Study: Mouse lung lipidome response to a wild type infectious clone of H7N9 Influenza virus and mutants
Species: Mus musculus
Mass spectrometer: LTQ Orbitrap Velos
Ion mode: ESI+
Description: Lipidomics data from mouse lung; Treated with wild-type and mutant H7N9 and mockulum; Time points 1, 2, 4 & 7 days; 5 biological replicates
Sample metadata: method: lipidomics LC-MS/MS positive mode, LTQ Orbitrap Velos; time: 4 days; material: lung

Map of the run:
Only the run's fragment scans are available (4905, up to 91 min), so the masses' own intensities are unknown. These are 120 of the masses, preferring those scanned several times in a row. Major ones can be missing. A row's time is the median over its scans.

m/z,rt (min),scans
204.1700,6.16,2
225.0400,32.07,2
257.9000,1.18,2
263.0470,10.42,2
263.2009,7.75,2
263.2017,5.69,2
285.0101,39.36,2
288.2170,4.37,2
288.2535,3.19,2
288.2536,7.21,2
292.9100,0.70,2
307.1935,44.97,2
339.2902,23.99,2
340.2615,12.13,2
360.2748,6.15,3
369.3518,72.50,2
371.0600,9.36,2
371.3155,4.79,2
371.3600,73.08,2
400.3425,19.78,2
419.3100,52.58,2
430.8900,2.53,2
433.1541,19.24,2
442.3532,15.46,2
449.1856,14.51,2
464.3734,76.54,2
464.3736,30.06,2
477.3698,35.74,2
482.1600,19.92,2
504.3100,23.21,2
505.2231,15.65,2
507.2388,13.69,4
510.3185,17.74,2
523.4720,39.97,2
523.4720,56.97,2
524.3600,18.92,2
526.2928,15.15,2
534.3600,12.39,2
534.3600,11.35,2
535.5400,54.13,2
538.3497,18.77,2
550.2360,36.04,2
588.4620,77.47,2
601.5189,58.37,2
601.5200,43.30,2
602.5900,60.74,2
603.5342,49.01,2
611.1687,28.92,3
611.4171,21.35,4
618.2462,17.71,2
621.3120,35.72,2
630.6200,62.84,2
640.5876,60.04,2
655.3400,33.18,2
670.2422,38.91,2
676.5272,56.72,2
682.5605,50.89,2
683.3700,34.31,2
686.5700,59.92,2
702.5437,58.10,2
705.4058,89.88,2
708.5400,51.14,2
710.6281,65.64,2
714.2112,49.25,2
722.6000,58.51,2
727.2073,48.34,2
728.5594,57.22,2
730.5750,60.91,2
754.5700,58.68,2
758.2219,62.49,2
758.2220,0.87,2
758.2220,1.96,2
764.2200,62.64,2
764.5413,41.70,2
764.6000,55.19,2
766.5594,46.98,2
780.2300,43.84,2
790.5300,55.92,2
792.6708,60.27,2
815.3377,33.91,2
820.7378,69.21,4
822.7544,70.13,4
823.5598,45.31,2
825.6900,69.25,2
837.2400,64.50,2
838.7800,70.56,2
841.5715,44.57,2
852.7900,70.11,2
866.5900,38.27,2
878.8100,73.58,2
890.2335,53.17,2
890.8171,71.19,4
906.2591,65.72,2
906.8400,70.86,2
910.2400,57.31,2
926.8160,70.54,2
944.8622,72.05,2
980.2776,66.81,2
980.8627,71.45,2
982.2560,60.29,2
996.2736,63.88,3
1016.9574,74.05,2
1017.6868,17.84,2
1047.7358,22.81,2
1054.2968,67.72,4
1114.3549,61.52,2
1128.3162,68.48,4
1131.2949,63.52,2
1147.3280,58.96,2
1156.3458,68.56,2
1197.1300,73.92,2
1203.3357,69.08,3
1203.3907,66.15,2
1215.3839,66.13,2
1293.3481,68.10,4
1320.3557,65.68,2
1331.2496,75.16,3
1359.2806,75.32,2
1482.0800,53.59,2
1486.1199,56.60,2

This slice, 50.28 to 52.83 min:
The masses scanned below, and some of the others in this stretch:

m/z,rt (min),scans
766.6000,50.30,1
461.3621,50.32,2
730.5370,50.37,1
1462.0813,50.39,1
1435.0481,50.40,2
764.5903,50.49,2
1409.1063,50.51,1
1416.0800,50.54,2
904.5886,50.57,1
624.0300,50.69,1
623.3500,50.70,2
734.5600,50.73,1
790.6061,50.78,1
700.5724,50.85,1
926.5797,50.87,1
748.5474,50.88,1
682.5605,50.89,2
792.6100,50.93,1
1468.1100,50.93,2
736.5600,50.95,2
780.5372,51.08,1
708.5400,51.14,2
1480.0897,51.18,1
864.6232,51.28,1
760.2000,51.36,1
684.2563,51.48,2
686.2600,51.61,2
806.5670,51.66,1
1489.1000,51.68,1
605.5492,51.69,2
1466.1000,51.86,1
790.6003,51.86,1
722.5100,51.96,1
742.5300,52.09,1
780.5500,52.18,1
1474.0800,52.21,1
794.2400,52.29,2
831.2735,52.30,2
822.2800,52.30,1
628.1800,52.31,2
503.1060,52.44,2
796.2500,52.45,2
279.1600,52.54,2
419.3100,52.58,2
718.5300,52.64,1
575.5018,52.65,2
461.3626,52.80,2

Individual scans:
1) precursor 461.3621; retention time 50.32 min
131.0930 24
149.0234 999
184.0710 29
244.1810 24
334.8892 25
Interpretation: Tentative composition C29H49O4+. Likely class: Benzene and substituted derivatives.
Peaks:
  149.0234: C8H5O3+

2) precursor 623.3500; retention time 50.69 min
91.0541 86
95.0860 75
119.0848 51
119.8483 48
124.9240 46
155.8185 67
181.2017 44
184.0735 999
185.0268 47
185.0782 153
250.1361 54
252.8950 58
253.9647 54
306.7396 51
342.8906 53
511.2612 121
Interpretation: By mass alone: 95.0860 C7H11+, 91.0541 C7H7+. No confident formula. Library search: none.

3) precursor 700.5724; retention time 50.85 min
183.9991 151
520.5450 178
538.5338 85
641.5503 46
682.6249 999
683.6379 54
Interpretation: Tentative composition C40H78NO8+. A better scan would help confirm this. Much of the strong signal is not assigned to this ion.

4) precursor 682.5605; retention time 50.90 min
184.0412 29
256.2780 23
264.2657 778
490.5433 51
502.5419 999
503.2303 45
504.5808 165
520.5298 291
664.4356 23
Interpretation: Ion formula C40H76NO7+; adduct and structure open. A better scan would help confirm this.

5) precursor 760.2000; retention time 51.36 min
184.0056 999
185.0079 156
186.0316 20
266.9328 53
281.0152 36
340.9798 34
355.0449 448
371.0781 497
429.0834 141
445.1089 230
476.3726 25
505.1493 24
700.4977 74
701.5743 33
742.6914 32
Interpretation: Likely siloxane background ion. A better scan would help confirm this.

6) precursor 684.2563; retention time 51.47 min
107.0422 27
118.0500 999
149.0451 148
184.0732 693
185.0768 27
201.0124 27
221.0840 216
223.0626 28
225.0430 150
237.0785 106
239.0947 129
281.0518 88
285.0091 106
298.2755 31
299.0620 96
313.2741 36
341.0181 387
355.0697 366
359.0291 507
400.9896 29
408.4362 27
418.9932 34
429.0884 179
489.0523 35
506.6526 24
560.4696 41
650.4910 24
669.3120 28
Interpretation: Likely siloxane background ion.

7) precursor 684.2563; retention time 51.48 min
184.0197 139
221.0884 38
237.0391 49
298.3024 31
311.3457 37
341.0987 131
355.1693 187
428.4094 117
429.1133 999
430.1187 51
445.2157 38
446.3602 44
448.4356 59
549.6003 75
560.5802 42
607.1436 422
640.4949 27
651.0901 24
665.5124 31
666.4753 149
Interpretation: Likely siloxane background ion. A better scan would help confirm this.

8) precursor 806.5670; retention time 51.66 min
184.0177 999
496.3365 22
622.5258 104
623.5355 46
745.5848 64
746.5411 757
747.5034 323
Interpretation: Tentative composition C46H81NO8P+. A better scan would help confirm this.

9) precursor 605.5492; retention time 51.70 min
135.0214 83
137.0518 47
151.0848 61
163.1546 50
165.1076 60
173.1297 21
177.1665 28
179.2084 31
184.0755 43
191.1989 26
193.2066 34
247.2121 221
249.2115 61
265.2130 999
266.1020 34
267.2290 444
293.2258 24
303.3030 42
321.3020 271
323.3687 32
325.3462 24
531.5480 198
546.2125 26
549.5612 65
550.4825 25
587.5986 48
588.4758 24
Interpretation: Ion formula C39H73O4+; adduct and structure open. A better scan would help confirm this.

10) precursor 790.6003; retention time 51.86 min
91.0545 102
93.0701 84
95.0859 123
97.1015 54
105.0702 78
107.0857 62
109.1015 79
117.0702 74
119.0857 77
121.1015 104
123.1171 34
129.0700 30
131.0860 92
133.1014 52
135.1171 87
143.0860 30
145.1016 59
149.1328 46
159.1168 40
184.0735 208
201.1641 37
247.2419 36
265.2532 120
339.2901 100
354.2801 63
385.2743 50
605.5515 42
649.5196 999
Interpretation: By mass alone: 145.1016 C11H13+, 135.1171 C10H15+, 133.1014 C10H13+, 131.0860 C10H11+, 121.1015 C9H13+, 119.0857 C9H11+, 117.0702 C9H9+, 109.1015 C8H13+, 107.0857 C8H11+, 105.0702 C8H9+, 97.1015 C7H13+, 95.0859 C7H11+, 93.0701 C7H9+, 91.0545 C7H7+. No confident formula. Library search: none.

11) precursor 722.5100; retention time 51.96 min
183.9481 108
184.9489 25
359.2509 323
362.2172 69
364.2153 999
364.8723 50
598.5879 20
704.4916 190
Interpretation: Ion formula C41H73NO7P+; adduct and structure open. A better scan would help confirm this.
Peaks:
  364.2153: C21H33O3P+•

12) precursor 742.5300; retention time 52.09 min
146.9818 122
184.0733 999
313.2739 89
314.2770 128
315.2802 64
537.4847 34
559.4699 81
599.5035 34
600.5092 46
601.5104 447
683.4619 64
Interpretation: Tentative composition C41H75NO8P+. The selected precursor is its M+2 isotope peak.

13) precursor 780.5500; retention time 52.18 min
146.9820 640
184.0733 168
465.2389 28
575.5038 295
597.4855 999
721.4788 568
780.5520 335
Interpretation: Ion C42H80NNaO8P+, likely [M+Na]+ of C42H80NO8P; structure open.
Peaks:
  146.9820: C2H5NaO4P+
  721.4788: C39H71NaO8P+ (loss of C3H9N)
  780.5520: precursor

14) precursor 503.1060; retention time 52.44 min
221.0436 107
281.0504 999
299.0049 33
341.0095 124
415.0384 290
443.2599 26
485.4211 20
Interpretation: Likely siloxane background ion.

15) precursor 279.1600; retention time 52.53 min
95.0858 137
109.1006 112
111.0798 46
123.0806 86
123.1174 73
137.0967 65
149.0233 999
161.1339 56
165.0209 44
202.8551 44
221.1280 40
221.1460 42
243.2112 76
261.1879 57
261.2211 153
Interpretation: Ion C16H23O4+, likely [M+H]+ of C16H22O4; structure open.
Peaks:
  95.0858: C7H11+
  109.1006: C8H13+
  111.0798: C7H11O+
  123.0806: C8H11O+
  123.1174: C9H15+
  137.0967: C9H13O+
  149.0233: C8H5O3+

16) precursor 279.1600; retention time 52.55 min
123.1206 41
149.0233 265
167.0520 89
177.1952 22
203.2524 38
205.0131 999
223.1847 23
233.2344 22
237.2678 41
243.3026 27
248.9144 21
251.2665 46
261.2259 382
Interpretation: Ion formula C16H23O4+; adduct and structure open. A better scan would help confirm this. Much of the strong signal is not assigned to this ion.

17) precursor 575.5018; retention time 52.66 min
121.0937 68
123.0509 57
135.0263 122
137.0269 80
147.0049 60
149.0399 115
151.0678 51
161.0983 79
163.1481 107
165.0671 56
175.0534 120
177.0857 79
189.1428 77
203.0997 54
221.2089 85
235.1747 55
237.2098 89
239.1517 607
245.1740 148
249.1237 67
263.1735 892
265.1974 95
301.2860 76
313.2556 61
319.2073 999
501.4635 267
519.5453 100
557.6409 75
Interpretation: Ion formula C37H67O4+; adduct and structure open. A better scan would help confirm this.

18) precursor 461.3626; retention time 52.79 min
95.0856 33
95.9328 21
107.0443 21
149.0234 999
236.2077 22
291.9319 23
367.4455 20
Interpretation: Tentative composition C29H49O4+. Likely class: Benzene and substituted derivatives.
Peaks:
  149.0234: C8H5O3+
Chance of each structure for C29H48O4 [M+H]+:
  1-O-decyl 2-O-undecyl benzene-1,2-dicarboxylate, CCCCCCCCCCCOC(=O)c1ccccc1C(=O)OCCCCCCCCCC 0.13
  1-O-decyl 2-O-(9-methyldecyl) benzene-1,2-dicarboxylate, CCCCCCCCCCOC(=O)c1ccccc1C(=O)OCCCCCCCCC(C)C 0.06
  1-O-hexadecyl 2-O-(3-methylbutyl) benzene-1,2-dicarboxylate, CCCCCCCCCCCCCCCCOC(=O)c1ccccc1C(=O)OCCC(C)C 0.04
  CCCCCCCCCCCCCCOC(=O)c1ccccc1C(=O)OC(C)CCC(C)C 0.04
  2-O-(8-methylnonyl) 1-O-undecyl benzene-1,2-dicarboxylate, CCCCCCCCCCCOC(=O)c1ccccc1C(=O)OCCCCCCCC(C)C 0.04
  not listed 0.69

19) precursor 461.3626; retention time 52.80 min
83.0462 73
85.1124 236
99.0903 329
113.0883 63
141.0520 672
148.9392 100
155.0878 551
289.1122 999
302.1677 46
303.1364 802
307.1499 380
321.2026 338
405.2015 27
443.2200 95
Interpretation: Tentative composition C29H49O4+. A better scan would help confirm this. Much of the strong signal is not assigned to this ion.

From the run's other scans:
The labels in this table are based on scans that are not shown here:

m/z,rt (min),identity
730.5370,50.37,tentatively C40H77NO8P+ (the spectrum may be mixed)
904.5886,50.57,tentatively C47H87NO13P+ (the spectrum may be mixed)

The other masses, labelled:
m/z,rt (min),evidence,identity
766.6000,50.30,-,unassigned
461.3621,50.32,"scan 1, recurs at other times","tentatively C29H49O4+ (perhaps background, or a peak's tail)"
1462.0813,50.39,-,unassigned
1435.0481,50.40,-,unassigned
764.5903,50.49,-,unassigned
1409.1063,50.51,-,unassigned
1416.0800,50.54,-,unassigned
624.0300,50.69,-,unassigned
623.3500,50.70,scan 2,unassigned
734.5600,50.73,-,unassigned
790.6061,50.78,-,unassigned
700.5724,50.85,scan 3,tentatively C40H78NO8+ (the spectrum may be mixed)
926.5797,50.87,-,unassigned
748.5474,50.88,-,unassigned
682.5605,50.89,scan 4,probably C40H76NO7+
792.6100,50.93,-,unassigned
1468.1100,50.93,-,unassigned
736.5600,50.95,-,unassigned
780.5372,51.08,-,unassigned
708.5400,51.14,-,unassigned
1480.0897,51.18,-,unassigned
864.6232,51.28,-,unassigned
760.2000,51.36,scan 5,probably a siloxane background ion
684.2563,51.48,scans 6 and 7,probably a siloxane background ion
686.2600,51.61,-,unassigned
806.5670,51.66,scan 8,tentatively C46H81NO8P+
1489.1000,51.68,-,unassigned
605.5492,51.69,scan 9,probably C39H73O4+
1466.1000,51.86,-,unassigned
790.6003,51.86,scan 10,unassigned
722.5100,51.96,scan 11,probably C41H73NO7P+
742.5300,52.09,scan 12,perhaps an isotope peak of C41H75NO8P+
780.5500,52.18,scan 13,probably C42H80NO8P [M+Na]+
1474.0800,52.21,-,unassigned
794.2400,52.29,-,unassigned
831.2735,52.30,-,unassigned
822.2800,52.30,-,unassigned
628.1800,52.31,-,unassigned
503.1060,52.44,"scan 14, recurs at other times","probably a siloxane background ion (perhaps background, or a peak's tail)"
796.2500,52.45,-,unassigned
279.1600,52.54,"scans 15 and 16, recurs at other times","probably C16H22O4 [M+H]+ (perhaps background, or a peak's tail)"
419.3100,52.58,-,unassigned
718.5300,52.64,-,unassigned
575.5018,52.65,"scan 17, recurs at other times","probably C37H67O4+ (perhaps background, or a peak's tail)"
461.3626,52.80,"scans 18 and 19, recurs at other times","tentatively C29H49O4+ (perhaps background, or a peak's tail)"